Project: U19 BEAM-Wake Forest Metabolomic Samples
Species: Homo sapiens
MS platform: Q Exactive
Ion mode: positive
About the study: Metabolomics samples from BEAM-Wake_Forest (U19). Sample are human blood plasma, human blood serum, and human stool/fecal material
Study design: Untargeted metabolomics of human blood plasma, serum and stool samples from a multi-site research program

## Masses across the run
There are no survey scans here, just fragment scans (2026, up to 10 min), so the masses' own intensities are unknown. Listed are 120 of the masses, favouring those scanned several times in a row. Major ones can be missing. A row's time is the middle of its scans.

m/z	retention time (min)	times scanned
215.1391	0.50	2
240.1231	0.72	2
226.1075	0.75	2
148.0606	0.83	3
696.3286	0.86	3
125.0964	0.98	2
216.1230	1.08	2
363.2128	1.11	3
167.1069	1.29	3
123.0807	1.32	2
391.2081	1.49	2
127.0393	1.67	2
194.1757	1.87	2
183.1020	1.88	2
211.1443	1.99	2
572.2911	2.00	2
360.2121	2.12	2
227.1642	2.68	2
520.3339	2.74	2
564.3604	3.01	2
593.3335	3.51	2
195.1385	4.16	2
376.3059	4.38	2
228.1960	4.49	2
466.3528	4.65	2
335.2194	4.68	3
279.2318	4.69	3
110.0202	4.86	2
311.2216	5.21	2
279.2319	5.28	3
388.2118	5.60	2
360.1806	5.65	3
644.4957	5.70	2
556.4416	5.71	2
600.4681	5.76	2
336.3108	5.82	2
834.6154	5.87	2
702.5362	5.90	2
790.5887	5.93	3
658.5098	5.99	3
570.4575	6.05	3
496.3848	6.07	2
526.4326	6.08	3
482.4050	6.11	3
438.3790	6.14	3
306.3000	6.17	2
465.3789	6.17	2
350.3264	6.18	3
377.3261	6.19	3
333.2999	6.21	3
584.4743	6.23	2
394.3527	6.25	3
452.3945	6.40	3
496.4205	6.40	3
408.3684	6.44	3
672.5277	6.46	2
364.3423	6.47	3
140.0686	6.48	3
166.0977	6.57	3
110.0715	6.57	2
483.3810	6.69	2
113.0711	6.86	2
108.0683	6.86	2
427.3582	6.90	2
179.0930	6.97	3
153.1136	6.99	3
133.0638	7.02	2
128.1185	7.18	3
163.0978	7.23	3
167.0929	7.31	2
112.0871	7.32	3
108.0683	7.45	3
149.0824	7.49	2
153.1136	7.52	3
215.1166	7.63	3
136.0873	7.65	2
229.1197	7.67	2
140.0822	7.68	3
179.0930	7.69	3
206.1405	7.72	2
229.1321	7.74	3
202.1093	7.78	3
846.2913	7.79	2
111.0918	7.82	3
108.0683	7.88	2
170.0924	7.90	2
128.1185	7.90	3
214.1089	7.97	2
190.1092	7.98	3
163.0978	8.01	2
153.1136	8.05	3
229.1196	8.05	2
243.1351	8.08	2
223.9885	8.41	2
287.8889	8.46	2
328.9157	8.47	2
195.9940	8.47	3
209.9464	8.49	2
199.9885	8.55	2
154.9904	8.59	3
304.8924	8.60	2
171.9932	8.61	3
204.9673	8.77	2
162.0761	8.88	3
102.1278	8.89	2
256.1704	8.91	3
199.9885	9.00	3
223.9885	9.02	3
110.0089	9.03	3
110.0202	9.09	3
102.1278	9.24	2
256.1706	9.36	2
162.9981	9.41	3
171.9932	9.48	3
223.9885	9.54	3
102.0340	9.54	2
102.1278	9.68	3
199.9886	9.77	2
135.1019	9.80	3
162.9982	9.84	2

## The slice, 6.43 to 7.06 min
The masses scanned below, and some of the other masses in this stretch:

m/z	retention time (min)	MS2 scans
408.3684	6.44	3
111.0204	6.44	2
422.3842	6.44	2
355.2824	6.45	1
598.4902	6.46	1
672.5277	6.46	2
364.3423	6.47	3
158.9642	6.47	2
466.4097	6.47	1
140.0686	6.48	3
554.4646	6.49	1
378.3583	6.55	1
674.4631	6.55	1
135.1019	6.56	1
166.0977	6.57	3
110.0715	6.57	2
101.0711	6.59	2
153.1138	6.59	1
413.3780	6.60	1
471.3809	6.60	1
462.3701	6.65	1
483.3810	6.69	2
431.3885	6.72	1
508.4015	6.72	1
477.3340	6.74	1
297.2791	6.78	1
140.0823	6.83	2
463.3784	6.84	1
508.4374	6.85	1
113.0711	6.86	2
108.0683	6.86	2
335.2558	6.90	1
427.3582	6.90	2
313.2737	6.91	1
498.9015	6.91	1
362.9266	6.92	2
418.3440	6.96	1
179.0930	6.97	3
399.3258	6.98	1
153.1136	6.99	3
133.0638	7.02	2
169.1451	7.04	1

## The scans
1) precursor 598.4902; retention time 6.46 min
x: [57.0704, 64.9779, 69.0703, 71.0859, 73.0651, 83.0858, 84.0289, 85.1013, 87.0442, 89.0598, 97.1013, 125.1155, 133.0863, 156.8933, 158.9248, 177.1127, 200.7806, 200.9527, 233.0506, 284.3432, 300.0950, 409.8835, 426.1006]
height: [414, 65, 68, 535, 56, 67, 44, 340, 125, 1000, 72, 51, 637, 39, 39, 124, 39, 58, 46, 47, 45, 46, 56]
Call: [M+NH4]+ of C31H64O9; a weak lead is CCCCCCCCCCCCCCCOCCOCCOCCOCCOCCOCCOCCOCCO or something close to it. Confidence 0.63. Likely class: Organooxygen compounds.
Peak formulas, by exact mass:
  57.0704 C4H9+
  69.0703 C5H9+
  71.0859 C5H11+
  73.0651 C4H9O+
  83.0858 C6H11+
  85.1013 C6H13+
  87.0442 C4H7O2+
  97.1013 C7H13+

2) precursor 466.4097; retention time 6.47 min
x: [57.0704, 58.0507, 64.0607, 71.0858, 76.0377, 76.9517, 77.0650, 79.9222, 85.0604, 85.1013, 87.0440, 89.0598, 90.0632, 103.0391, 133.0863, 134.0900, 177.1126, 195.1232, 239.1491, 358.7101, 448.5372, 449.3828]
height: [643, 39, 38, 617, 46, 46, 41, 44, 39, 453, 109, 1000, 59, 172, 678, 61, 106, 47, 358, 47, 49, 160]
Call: [M+NH4]+ of C25H52O6; a weak lead is CCCCCCCCCCCCCCCOCCOCCOCCOCCOCCO or something close to it. Confidence 0.54. Likely class: Organooxygen compounds.
Peak formulas, by exact mass:
  57.0704 C4H9+
  71.0858 C5H11+
  85.1013 C6H13+
  87.0440 C4H7O2+
  103.0391 C4H7O3+
  195.1232 C8H19O5+
  239.1491 C10H23O6+

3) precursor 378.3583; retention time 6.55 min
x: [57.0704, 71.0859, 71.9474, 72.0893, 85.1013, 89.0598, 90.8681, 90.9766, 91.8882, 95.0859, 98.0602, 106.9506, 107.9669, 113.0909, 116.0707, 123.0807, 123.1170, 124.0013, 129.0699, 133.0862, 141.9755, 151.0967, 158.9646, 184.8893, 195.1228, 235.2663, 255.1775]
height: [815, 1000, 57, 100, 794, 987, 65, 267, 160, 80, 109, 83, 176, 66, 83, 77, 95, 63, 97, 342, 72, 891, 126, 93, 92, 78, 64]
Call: [M+NH4]+ of C21H44O4; a weak lead is 2-[2-(2-pentadecoxyethoxy)ethoxy]ethanol, CCCCCCCCCCCCCCCOCCOCCOCCO or something close to it. Confidence 0.51.
Peak formulas, by exact mass:
  57.0704 C4H9+
  71.0859 C5H11+
  85.1013 C6H13+
  95.0859 C7H11+
  123.0807 C8H11O+
  123.1170 C9H15+
  151.0967 C6H15O4+
Structure candidates for C21H44O4 [M+NH4]+, most likely first:
  0.29 2-[2-(2-pentadecoxyethoxy)ethoxy]ethanol, CCCCCCCCCCCCCCCOCCOCCOCCO
  0.71 not listed

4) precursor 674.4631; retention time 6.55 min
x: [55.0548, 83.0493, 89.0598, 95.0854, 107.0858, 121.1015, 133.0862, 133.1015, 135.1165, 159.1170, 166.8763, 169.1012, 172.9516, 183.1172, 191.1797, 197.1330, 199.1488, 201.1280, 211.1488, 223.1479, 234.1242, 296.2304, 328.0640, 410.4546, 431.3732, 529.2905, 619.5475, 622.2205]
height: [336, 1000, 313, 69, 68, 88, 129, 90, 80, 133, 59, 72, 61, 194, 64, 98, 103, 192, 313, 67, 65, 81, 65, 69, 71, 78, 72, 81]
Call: Tentative composition C39H64NO8+. Confidence 0.59.
Peak formulas, by exact mass:
  55.0548 C4H7+
  83.0493 C5H7O+
  95.0854 C7H11+
  107.0858 C8H11+
  121.1015 C9H13+
  133.1015 C10H13+
  135.1165 C10H15+
  159.1170 C12H15+
  169.1012 C13H13+
  183.1172 C14H15+
  191.1797 C14H23+
  197.1330 C15H17+
  199.1488 C15H19+
  201.1280 C14H17O+
  211.1488 C16H19+
  223.1479 C17H19+
  431.3732 C25H51O5+
Structure candidates for C39H60O8 [M+NH4]+, most likely first:
  0.10 CC=CC(=O)OCC12C(O)CC3(C)C(=CCC4C5(C)CCC(O)C(C)(COC(=O)C(C)=CC)C5CCC43C)C1CC(C)(C)C(O)C2O
  0.05 CC=C(C)C(=O)OCC1(C)C(O)CCC2(C)C1CCC1(C)C3CC(O)C4(COC(=O)C(C)=CC)C(CC(C)(C)C(O)C4O)C3=CCC12
  0.04 CC(C)=CC(=O)OCC1(C)C(O)CCC2(C)C1CCC1(C)C3CC(O)C4(CO)C(CC(C)(C)C(O)C4OC(=O)C=C(C)C)C3=CCC12
  0.04 CC(=O)OCC12C(O)CC3(C)C(=CCC4C5(C)CCC(O)C(C)(C)C5CCC43C)C1CC(C)(C)C(OC(=O)C=C(C)C)C2OC(C)=O
  0.77 not listed

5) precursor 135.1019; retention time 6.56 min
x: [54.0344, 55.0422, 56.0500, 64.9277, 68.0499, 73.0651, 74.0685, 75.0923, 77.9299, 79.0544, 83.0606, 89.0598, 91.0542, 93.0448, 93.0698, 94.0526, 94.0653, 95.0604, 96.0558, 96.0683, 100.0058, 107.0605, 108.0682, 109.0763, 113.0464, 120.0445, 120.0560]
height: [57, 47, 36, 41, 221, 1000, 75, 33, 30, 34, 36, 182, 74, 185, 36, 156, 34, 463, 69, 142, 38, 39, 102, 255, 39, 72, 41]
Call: [M+H]+ of C6H14O3, probably 2-(2-Ethoxyethoxy)ethanol, CCOCCOCCO.

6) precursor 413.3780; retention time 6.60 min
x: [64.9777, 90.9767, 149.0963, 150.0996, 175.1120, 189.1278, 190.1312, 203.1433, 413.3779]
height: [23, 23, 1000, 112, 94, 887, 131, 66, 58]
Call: [M+H-H2O]+ of C29H50O2; a weak lead is alpha-Tocopherol, Cc1c(C)c2c(c(C)c1O)CCC(C)(CCCC(C)CCCC(C)CCCC(C)C)O2 or something close to it. Confidence 0.61. Likely class: Prenol lipids.
Peak formulas, by exact mass:
  149.0963 C10H13O+
  175.1120 C12H15O+
  189.1278 C13H17O+
  203.1433 C14H19O+
  413.3779 C29H49O+ precursor

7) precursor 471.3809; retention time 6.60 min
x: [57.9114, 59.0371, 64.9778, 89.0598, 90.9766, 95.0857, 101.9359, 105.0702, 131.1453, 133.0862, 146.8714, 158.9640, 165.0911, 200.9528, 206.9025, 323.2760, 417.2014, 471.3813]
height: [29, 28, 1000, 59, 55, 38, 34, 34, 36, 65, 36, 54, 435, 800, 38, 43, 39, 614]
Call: Low-mass fragments fit 133.0862 C6H13O3+, 89.0598 C4H9O2+.

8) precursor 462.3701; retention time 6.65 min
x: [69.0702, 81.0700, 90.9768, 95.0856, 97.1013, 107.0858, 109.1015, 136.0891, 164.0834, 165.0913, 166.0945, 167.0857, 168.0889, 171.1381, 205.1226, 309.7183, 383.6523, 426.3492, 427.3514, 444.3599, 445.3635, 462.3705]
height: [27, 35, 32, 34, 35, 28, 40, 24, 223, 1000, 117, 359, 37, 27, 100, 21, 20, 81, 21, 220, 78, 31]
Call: Precursor loses H2O to 444.3599. Candidate ion formulas, none certain: C25H53NO4P+, score 0.84; C27H48N3O3+, score 0.10. If right, neutral C25H52NO4P, [M+H]+. Assuming C25H53NO4P+: fragment formulas: 444.3599 C25H51NO3P+, 109.1015 C8H13+.

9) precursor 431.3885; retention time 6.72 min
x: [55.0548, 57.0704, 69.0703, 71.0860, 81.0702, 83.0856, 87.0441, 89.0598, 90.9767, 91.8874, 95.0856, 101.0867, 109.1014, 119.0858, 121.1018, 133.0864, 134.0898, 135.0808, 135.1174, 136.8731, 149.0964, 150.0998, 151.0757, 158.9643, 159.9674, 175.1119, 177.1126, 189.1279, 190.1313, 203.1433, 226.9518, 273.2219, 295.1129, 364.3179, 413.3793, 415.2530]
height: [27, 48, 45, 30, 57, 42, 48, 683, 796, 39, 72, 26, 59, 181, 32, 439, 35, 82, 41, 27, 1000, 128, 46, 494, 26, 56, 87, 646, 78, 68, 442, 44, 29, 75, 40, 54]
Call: Ion C29H51O2+, likely [M+H]+ of C29H50O2; structure open. Confidence 0.76.
Peak formulas, by exact mass:
  57.0704 C4H9+
  69.0703 C5H9+
  81.0702 C6H9+
  83.0856 C6H11+
  87.0441 C4H7O2+
  95.0856 C7H11+
  109.1014 C8H13+
  119.0858 C9H11+
  135.0808 C9H11O+
  135.1174 C10H15+
  149.0964 C10H13O+
  151.0757 C9H11O2+
  175.1119 C12H15O+
  189.1279 C13H17O+
  203.1433 C14H19O+
  273.2219 C19H29O+
Structure candidates for C29H50O2 [M+H]+, most likely first:
  0.11 alpha-Tocopherol, Cc1c(C)c2c(c(C)c1O)CCC(C)(CCCC(C)CCCC(C)CCCC(C)C)O2
  0.05 Cc1c(C)c2c(c(C)c1O)CC(C)(CCCC(C)CCCC(C)CCCC(C)C)OC2
  0.04 COc1cc2c(c(C)c1C)OC(C)(CCCC(C)CCCC(C)CCCC(C)C)CC2
  0.80 not listed

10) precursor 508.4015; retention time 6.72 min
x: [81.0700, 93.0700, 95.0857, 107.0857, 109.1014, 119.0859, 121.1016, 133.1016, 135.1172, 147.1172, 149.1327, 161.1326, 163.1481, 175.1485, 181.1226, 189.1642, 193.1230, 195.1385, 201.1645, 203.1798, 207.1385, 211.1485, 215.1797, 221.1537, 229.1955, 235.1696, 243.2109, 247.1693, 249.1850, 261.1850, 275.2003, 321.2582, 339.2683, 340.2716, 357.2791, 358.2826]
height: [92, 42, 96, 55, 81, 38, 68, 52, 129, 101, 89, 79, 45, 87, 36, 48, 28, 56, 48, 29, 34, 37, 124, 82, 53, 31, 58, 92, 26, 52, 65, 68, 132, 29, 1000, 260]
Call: Ion C30H54NO5+, likely [M+NH4]+ of C30H50O5; structure open. Much of the strong signal is not assigned to this ion.

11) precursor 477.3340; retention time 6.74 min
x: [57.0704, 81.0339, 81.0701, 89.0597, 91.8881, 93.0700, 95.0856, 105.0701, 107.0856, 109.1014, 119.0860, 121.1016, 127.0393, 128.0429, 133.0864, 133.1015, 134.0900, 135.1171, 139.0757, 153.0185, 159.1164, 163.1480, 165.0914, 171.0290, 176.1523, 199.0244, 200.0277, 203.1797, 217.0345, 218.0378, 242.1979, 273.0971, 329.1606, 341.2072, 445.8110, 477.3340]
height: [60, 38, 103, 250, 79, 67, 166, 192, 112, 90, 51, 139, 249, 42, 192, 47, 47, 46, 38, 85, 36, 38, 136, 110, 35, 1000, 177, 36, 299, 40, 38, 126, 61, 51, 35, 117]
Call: Composition C30H46NaO3+; not identified further. This ion alone may not settle the call. Much of the strong signal is not assigned to this ion.

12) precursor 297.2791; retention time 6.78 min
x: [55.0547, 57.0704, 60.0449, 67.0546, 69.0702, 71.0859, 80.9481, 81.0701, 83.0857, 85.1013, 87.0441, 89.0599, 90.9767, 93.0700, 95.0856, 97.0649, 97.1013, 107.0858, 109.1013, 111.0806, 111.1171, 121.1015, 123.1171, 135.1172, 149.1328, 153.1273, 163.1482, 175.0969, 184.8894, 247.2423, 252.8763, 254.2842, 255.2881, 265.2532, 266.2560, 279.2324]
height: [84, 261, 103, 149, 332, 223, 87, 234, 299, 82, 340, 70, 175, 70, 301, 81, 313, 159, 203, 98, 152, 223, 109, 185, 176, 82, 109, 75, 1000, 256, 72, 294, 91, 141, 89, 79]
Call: Composition C19H37O2+; not identified further. Confidence 0.99.
Peak formulas, by exact mass:
  55.0547 C4H7+
  57.0704 C4H9+
  67.0546 C5H7+
  69.0702 C5H9+
  71.0859 C5H11+
  81.0701 C6H9+
  83.0857 C6H11+
  85.1013 C6H13+
  87.0441 C4H7O2+
  93.0700 C7H9+
  95.0856 C7H11+
  97.0649 C6H9O+
  97.1013 C7H13+
  107.0858 C8H11+
  109.1013 C8H13+
  111.0806 C7H11O+
  111.1171 C8H15+
  121.1015 C9H13+
  123.1171 C9H15+
  135.1172 C10H15+
  149.1328 C11H17+
  153.1273 C10H17O+
  163.1482 C12H19+
  247.2423 C18H31+
  265.2532 C18H33O+

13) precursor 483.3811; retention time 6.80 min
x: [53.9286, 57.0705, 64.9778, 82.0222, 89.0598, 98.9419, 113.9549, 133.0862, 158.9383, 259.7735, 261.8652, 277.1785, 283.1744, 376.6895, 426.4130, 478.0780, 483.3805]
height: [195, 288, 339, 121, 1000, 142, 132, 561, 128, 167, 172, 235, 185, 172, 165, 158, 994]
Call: Tentative composition C30H52NaO3+. A better scan would help confirm this. Confidence 0.81.
Peak formulas, by exact mass:
  57.0705 C4H9+
  277.1785 C15H26NaO3+
  483.3805 C30H52NaO3+ precursor

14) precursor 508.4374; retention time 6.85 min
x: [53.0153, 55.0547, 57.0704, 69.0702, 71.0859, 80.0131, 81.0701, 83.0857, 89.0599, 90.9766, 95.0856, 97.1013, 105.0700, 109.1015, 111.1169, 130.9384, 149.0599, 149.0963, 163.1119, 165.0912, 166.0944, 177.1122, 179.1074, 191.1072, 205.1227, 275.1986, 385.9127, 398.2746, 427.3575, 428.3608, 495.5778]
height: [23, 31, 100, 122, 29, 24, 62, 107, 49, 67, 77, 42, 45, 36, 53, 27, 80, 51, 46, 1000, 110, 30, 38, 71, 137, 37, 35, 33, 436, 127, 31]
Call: Ion C31H58NO4+, likely [M+NH4]+ of C31H54O4; structure open. Confidence 0.84. Likely class: Prenol lipids.
Peak formulas, by exact mass:
  57.0704 C4H9+
  69.0702 C5H9+
  81.0701 C6H9+
  83.0857 C6H11+
  95.0856 C7H11+
  97.1013 C7H13+
  105.0700 C8H9+
  111.1169 C8H15+
  149.0599 C9H9O2+
  149.0963 C10H13O+
  163.1119 C11H15O+
  165.0912 C10H13O2+
  191.1072 C12H15O2+
  205.1227 C13H17O2+
  427.3575 C29H47O2+

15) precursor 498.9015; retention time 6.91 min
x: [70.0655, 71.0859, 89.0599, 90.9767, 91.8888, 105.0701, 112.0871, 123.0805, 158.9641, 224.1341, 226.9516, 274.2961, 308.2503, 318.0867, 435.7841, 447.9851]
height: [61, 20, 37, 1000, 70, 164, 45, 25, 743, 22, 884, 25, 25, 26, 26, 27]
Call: Reads as salt cluster ion. Confidence 0.96.

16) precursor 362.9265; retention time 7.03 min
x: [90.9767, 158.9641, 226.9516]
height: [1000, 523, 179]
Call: Reads as salt cluster ion. Confidence 0.94.

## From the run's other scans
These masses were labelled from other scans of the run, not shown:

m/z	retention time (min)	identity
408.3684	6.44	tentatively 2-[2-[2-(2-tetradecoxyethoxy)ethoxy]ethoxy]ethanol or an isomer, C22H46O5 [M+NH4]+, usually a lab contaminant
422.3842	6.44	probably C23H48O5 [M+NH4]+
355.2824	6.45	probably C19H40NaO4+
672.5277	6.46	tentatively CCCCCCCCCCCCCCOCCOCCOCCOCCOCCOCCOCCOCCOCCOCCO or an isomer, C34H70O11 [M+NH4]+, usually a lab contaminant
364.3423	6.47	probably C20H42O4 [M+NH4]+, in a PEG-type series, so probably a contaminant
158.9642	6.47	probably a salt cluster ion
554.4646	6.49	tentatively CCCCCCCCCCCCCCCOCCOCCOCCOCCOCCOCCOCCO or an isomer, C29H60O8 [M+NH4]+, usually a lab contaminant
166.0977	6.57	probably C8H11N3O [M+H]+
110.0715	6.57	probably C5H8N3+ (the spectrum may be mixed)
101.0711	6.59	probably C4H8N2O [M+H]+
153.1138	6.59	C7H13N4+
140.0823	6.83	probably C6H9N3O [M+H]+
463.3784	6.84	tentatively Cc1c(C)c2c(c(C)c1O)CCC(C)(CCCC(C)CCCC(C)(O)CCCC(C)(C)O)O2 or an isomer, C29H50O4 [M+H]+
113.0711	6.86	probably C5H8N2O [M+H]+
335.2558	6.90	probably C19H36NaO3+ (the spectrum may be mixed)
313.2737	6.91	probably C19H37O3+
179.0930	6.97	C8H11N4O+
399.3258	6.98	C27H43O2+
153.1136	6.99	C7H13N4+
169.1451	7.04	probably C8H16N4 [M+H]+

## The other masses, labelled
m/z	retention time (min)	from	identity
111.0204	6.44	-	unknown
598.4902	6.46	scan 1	tentatively CCCCCCCCCCCCCCCOCCOCCOCCOCCOCCOCCOCCOCCO or an isomer, C31H64O9 [M+NH4]+, usually a lab contaminant
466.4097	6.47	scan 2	tentatively CCCCCCCCCCCCCCCOCCOCCOCCOCCOCCO or an isomer, C25H52O6 [M+NH4]+, usually a lab contaminant
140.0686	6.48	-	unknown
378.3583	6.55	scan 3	tentatively 2-[2-(2-pentadecoxyethoxy)ethoxy]ethanol or an isomer, C21H44O4 [M+NH4]+, usually a lab contaminant
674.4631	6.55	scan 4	tentatively C39H64NO8+
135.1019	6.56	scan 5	likely 2-(2-Ethoxyethoxy)ethanol, C6H14O3 [M+H]+, usually a lab contaminant
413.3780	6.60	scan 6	tentatively alpha-Tocopherol or an isomer, C29H50O2 [M+H-H2O]+
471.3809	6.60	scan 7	unknown
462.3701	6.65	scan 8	unknown
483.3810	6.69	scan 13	tentatively C30H52NaO3+
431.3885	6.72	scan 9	probably C29H50O2 [M+H]+
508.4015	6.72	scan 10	probably C30H50O5 [M+NH4]+ (the spectrum may be mixed)
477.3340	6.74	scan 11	probably C30H46NaO3+ (the spectrum may be mixed)
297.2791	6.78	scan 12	C19H37O2+
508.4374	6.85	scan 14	probably C31H54O4 [M+NH4]+
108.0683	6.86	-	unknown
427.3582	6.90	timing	probably [M+H-2H2O]+ of the molecule that gives 463.3784 (C29H50O4)
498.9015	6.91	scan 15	probably a salt cluster ion
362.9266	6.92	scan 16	probably a salt cluster ion
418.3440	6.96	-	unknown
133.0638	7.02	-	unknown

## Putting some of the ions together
- At 6.84 min, 2 masses probably come from one molecule, tentatively Cc1c(C)c2c(c(C)c1O)CCC(C)(CCCC(C)CCCC(C)(O)CCCC(C)(C)O)O2 or an isomer (C29H50O4): 463.3784 [M+H]+ and 427.3582 [M+H-2H2O]+.